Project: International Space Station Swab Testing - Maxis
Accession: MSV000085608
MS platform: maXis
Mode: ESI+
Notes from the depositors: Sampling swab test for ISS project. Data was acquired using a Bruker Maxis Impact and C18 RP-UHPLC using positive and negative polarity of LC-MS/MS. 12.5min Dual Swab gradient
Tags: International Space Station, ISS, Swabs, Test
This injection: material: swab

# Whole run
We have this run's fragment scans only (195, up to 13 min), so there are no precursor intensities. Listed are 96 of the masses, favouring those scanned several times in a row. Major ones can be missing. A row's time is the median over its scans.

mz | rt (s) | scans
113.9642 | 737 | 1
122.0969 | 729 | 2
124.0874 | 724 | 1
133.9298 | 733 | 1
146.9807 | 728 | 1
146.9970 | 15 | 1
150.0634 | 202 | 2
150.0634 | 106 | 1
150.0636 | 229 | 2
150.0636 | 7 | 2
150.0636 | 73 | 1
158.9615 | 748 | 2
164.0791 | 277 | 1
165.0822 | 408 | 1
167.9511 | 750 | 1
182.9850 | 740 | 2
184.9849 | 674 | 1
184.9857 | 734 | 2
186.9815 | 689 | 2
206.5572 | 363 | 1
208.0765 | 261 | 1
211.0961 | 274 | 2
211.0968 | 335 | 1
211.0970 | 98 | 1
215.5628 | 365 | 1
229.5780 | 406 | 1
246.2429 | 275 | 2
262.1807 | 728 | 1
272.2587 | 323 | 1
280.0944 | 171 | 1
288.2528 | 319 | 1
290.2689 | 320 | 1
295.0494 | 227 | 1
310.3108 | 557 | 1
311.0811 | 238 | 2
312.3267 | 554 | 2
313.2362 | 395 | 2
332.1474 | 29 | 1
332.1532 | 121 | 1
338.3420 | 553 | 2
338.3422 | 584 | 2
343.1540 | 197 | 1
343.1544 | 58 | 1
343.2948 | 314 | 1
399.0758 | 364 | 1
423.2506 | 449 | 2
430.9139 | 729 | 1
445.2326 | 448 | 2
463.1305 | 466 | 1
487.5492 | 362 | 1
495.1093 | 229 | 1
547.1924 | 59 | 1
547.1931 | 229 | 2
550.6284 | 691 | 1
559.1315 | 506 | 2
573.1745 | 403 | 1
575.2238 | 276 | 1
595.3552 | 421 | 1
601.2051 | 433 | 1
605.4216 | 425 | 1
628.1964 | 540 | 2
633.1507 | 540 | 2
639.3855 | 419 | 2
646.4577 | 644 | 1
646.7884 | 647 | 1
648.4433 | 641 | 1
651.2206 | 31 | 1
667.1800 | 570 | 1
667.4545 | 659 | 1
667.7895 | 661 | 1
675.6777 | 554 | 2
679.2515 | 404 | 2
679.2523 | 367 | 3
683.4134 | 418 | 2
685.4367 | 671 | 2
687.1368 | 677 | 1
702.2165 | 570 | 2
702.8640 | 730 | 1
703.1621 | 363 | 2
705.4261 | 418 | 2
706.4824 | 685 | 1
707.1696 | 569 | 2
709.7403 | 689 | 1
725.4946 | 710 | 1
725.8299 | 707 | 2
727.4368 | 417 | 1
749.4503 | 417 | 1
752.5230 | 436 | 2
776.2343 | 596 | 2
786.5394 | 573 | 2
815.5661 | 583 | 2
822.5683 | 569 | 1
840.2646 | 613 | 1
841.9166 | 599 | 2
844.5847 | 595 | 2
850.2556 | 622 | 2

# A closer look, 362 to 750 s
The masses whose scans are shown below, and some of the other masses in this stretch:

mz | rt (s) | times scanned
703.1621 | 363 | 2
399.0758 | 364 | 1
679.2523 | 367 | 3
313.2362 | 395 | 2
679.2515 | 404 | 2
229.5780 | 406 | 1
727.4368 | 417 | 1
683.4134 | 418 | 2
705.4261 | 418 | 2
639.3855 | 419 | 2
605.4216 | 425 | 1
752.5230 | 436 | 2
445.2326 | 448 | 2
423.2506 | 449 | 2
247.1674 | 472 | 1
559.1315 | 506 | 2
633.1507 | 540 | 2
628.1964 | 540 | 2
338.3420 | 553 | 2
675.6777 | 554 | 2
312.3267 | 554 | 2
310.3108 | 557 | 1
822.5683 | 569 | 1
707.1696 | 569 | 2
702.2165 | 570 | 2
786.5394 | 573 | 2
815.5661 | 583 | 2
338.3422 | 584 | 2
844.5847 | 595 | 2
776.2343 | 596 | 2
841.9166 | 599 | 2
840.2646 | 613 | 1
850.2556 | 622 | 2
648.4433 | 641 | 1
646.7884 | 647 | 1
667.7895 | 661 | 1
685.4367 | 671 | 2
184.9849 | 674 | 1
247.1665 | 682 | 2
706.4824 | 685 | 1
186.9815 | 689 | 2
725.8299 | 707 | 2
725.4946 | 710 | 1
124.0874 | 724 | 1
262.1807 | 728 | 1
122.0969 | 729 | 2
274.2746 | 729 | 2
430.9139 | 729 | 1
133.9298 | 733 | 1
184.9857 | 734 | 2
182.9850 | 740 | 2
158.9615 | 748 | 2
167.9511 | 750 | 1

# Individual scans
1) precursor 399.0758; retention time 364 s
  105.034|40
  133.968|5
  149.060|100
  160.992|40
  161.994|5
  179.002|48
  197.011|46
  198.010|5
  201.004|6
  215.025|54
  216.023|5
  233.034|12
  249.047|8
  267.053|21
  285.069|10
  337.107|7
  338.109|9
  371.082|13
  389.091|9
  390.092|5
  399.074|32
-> Candidate ion formulas, none certain: C18H15N4O5S+, score 0.09. Mass differences fit CO to 371.082.

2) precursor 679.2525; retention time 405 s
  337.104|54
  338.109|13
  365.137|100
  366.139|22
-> Candidate ion formulas, none certain: C40H39O10+, score 0.13.

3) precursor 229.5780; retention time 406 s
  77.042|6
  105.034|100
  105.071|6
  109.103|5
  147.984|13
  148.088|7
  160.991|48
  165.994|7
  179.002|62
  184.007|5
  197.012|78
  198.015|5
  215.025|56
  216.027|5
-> No annotation.

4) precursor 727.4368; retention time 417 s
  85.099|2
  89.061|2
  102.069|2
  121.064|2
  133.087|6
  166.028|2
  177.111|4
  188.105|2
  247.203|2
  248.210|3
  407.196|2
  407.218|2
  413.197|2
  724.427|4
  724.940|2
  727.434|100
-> Candidate ion formulas, none certain: C40H64NaO10+, score 0.14. Small ions: 89.061 C4H9O2+. Often a marker: 89.061 (polyethylene glycol unit); isomers are possible.

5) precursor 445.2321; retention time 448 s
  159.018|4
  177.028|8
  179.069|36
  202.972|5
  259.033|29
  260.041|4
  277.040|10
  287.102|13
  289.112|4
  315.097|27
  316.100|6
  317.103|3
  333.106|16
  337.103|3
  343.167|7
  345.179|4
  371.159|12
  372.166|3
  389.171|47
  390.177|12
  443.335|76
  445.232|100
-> Tentative composition C20H39NaO7P+.
Peak formulas, by exact mass: 159.018 C4H9NaO3P+; 177.028 C4H11NaO4P+; 179.069 C8H12NaO3+; 202.972 C4H5NaO6P+; 259.033 C8H13NaO6P+ (C12H26O lost); 287.102 C11H21NaO5P+ (C9H18O2 lost); 315.097 C12H21NaO6P+ (C8H18O lost); 333.106 C12H23NaO7P+ (C8H16 lost); 345.179 C15H31NaO5P+ (C5H8O2 lost); 371.159 C16H29NaO6P+ (C4H10O lost); 389.171 C16H31NaO7P+ (C4H8 lost); 445.232 precursor

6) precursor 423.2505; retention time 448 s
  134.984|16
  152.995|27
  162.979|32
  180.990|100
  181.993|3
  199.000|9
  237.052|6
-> [M+H]+ of C20H39O7P; best candidate, uncertain: dibutyl 2-dibutoxyphosphorylbutanedioate, CCCCOC(=O)CC(C(=O)OCCCC)P(=O)(OCCCC)OCCCC. This scan alone may not settle the call.
Peak formulas, by exact mass: 134.984 C3H4O4P+; 152.995 C3H6O5P+; 162.979 C4H4O5P+; 180.990 C4H6O6P+; 199.000 C4H8O7P+; 237.052 C8H14O6P+ (C12H26O lost)
Candidates for C20H39O7P [M+H]+, with the chance of each: dibutyl 2-dibutoxyphosphorylbutanedioate, CCCCOC(=O)CC(C(=O)OCCCC)P(=O)(OCCCC)OCCCC: 58%; not listed: 42%

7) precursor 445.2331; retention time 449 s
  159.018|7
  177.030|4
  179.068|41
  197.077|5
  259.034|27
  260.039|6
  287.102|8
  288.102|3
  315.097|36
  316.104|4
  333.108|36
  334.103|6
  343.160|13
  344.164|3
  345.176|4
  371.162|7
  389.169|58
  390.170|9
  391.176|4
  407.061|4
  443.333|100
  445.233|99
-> Elutes with scan 6, and together they fit one molecule, C20H39O7P, as [M+H]+ there and [M+Na]+ here. That would make the ion C20H39NaO7P+.
Peak formulas, by exact mass: 159.018 C4H9NaO3P+; 179.068 C8H12NaO3+; 259.034 C8H13NaO6P+ (C12H26O lost); 287.102 C11H21NaO5P+ (C9H18O2 lost); 315.097 C12H21NaO6P+ (C8H18O lost); 333.108 C12H23NaO7P+ (C8H16 lost); 371.162 C16H29NaO6P+ (C4H10O lost); 389.169 C16H31NaO7P+ (C4H8 lost); 445.233 precursor

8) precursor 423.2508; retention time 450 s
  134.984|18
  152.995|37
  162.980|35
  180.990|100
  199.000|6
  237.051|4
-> [M+H]+ of C20H39O7P; best candidate, uncertain: dibutyl 2-dibutoxyphosphorylbutanedioate, CCCCOC(=O)CC(C(=O)OCCCC)P(=O)(OCCCC)OCCCC. Class: Organic phosphonic acids and derivatives.
Peak formulas, by exact mass: 134.984 C3H4O4P+; 152.995 C3H6O5P+; 162.980 C4H4O5P+; 180.990 C4H6O6P+; 199.000 C4H8O7P+; 237.051 C8H14O6P+ (C12H26O lost)
Candidates for C20H39O7P [M+H]+, with the chance of each: dibutyl 2-dibutoxyphosphorylbutanedioate, CCCCOC(=O)CC(C(=O)OCCCC)P(=O)(OCCCC)OCCCC: 64%; not listed: 36%

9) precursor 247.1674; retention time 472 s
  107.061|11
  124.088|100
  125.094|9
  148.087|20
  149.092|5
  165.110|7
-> Tentative composition C12H19N6+.
Peak formulas, by exact mass: 107.061 C6H7N2+ (C6H12N4 lost); 124.088 C6H10N3+ (C6H9N3 lost); 148.087 C8H10N3+ (C4H9N3 lost)

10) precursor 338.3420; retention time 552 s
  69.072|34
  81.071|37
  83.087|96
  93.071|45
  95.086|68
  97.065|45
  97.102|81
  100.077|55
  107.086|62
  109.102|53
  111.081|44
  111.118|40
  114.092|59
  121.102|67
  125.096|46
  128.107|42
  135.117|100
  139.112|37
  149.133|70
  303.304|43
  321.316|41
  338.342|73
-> Composition C22H44NO+; not identified further. Class: Fatty Acyls.
Peak formulas, by exact mass: 69.072 C5H9+; 81.071 C6H9+; 83.087 C6H11+; 93.071 C7H9+; 95.086 C7H11+; 97.065 C6H9O+; 97.102 C7H13+; 100.077 C5H10NO+; 107.086 C8H11+; 109.102 C8H13+; 111.081 C7H11O+; 111.118 C8H15+; 114.092 C6H12NO+; 121.102 C9H13+; 125.096 C8H13O+; 128.107 C7H14NO+; 135.117 C10H15+; 139.112 C9H15O+ (C13H29N lost); 149.133 C11H17+; 303.304 C22H39+ (H2O + NH3 lost); 321.316 C22H41O+ (NH3 lost); 338.342 precursor

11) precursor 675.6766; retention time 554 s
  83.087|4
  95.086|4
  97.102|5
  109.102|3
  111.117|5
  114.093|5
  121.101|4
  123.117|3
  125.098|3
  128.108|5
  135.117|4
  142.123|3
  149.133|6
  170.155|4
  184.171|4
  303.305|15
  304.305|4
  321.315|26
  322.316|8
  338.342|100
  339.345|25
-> Composition C44H87N2O2+; not identified further. Class: Fatty Acyls.
Peak formulas, by exact mass: 83.087 C6H11+; 97.102 C7H13+; 111.117 C8H15+; 114.093 C6H12NO+; 128.108 C7H14NO+; 135.117 C10H15+; 149.133 C11H17+; 184.171 C11H22NO+; 321.315 C22H41O+; 338.342 C22H44NO+

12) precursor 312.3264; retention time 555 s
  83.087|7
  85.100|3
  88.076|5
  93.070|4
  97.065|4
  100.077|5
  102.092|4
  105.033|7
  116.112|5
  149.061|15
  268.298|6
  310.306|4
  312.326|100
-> Composition C20H42NO+; not identified further. This scan alone may not settle the call.

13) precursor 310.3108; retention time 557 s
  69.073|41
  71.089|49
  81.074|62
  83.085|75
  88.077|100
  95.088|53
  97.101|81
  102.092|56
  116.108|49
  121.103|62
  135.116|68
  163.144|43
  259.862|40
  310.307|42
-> Likely formula C20H39NO ([M+H]+, ion C20H40NO+).
Peak formulas, by exact mass: 83.085 C6H11+; 88.077 C4H10NO+; 97.101 C7H13+; 102.092 C5H12NO+; 116.108 C6H14NO+ (C14H26 lost); 121.103 C9H13+; 135.116 C10H15+

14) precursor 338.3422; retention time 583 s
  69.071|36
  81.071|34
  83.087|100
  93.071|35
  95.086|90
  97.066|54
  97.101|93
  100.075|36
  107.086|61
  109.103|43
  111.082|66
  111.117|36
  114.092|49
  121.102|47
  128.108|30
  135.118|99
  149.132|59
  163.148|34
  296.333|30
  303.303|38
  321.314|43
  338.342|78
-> Likely formula C22H43NO ([M+H]+, ion C22H44NO+). Class: Fatty Acyls.
Peak formulas, by exact mass: 69.071 C5H9+; 81.071 C6H9+; 83.087 C6H11+; 93.071 C7H9+; 95.086 C7H11+; 97.066 C6H9O+; 97.101 C7H13+; 100.075 C5H10NO+; 107.086 C8H11+; 109.103 C8H13+; 111.082 C7H11O+; 111.117 C8H15+; 114.092 C6H12NO+; 121.102 C9H13+; 128.108 C7H14NO+; 135.118 C10H15+; 149.132 C11H17+; 163.148 C12H19+; 296.333 C20H42N+ (C2H2O lost); 303.303 C22H39+ (H2O + NH3 lost); 321.314 C22H41O+ (NH3 lost); 338.342 precursor

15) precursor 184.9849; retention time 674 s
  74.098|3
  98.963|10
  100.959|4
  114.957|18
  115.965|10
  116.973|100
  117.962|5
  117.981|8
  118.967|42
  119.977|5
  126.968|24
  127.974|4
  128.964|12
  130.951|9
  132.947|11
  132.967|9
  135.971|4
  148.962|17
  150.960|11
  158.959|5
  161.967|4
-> Likely inorganic or metal-containing ion.

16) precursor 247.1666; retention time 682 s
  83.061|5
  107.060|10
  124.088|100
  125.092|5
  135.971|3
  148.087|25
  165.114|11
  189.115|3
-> Tentative composition C12H19N6+.
Peak formulas, by exact mass: 83.061 C4H7N2+ (C8H12N4 lost); 107.060 C6H7N2+ (C6H12N4 lost); 124.088 C6H10N3+ (C6H9N3 lost); 148.087 C8H10N3+ (C4H9N3 lost); 165.114 C8H13N4+ (C4H6N2 lost)

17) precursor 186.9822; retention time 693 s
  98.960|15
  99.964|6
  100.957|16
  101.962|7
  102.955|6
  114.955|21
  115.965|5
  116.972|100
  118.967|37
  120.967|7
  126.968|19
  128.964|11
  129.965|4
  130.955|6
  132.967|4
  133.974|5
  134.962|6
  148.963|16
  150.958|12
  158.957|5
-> Likely inorganic or metal-containing ion.

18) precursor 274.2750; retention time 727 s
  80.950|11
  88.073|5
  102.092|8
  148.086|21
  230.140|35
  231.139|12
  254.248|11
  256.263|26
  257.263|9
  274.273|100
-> Tentative composition C16H36NO2+.

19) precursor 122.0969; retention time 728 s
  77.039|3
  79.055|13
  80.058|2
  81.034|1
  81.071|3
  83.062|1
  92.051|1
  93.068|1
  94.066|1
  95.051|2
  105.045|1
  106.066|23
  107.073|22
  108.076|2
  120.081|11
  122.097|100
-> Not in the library, but it fragments like 3,5-Dimethylpyridine (Cc1cncc(C)c1) offset by +14.0157 = +CH2. Likely C8H11N, observed as [M+H]+. Suggests one more CH2 (methylated form or homolog). Treat the relationship as a lead only.
Peak formulas, by exact mass: 77.039 C6H5+ (C2H7N lost); 79.055 C6H7+ (C2H5N lost); 81.071 C6H9+ (C2H3N lost); 92.051 C6H6N+ (C2H6 lost); 94.066 C6H8N+ (C2H4 lost); 106.066 C7H8N+ (CH4 lost); 122.097 precursor

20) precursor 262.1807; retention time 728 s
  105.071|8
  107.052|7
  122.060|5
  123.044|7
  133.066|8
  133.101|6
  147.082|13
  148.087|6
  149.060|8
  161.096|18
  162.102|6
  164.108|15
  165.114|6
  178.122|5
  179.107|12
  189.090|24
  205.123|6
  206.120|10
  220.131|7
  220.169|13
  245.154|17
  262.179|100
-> Composition C16H24NO2+; not identified further.
Peak formulas, by exact mass: 105.071 C8H9+ (C8H15NO2 lost); 122.060 C7H8NO+ (C9H16O lost); 123.044 C7H7O2+ (C9H17N lost); 133.066 C9H9O+ (C7H15NO lost); 133.101 C10H13+ (C6H11NO2 lost); 147.082 C10H11O+ (C6H13NO lost); 149.060 C9H9O2+ (C7H15N lost); 161.096 C11H13O+ (C5H11NO lost); 164.108 C10H14NO+ (C6H10O lost); 178.122 C11H16NO+ (C5H8O lost); 179.107 C11H15O2+ (C5H9N lost); 189.090 C12H13O2+ (C4H11N lost); 205.123 C13H17O2+ (C3H7N lost); 206.120 C12H16NO2+ (C4H8 lost); 220.169 C14H22NO+ (C2H2O lost); 245.154 C16H21O2+ (NH3 lost); 262.179 precursor

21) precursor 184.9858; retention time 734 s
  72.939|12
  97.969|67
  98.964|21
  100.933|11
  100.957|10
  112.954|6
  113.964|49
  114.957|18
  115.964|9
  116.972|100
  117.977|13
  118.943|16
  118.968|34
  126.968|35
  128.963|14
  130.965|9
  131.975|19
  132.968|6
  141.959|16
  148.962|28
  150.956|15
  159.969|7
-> Likely inorganic or metal-containing ion.

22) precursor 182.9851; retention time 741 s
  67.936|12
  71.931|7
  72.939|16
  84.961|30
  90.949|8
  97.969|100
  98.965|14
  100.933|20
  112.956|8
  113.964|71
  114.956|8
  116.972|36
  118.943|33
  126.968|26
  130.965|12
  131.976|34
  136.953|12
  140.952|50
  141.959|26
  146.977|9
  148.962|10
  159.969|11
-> Likely inorganic or metal-containing ion.

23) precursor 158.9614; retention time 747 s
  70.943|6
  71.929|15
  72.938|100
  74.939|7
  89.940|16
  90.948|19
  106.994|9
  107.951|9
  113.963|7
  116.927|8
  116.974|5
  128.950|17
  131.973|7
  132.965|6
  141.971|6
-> Likely salt cluster ion.

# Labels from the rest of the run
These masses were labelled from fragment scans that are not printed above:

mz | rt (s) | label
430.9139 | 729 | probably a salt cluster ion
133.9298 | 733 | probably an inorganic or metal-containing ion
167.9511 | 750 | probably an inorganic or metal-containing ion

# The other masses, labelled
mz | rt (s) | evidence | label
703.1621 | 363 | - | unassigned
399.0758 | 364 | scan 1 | unassigned
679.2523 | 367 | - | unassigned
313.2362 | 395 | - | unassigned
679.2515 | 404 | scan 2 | unassigned
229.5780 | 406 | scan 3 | unassigned
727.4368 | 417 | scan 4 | unassigned
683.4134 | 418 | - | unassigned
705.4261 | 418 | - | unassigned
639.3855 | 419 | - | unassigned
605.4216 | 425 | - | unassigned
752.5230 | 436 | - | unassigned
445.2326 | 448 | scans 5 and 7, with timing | probably [M+Na]+ of the molecule that gives 423.2506 (tentatively dibutyl 2-dibutoxyphosphorylbutanedioate), usually a lab contaminant
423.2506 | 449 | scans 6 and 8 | tentatively dibutyl 2-dibutoxyphosphorylbutanedioate, C20H39O7P [M+H]+, usually a lab contaminant
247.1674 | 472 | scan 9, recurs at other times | tentatively C12H19N6+ (perhaps background, or a peak's tail)
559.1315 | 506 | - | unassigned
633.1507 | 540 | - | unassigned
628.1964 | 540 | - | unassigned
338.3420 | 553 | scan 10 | C22H44NO+
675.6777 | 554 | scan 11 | C44H87N2O2+
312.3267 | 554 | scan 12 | probably C20H42NO+
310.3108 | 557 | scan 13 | probably C20H39NO [M+H]+
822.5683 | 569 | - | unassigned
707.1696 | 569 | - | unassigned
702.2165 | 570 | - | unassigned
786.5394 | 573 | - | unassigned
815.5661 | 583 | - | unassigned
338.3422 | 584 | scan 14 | probably C22H43NO [M+H]+
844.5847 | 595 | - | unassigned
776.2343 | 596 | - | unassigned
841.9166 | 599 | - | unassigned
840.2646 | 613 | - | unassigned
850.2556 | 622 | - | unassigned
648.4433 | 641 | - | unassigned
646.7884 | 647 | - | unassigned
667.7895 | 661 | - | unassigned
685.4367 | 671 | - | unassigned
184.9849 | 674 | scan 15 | probably an inorganic or metal-containing ion
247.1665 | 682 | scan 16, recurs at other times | tentatively C12H19N6+ (perhaps background, or a peak's tail)
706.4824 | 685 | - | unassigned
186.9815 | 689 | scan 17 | probably an inorganic or metal-containing ion
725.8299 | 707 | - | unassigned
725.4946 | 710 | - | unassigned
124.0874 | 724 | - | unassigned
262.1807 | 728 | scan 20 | C16H24NO2+
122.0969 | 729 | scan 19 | probably C8H11N [M+H]+
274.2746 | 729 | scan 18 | tentatively C16H36NO2+
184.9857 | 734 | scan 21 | probably an inorganic or metal-containing ion
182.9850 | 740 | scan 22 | probably an inorganic or metal-containing ion
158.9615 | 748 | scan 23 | probably a salt cluster ion

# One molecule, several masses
- At 449 s, 2 masses probably come from one molecule, tentatively dibutyl 2-dibutoxyphosphorylbutanedioate (C20H39O7P), usually a lab contaminant: 423.2506 [M+H]+ and 445.2326 [M+Na]+.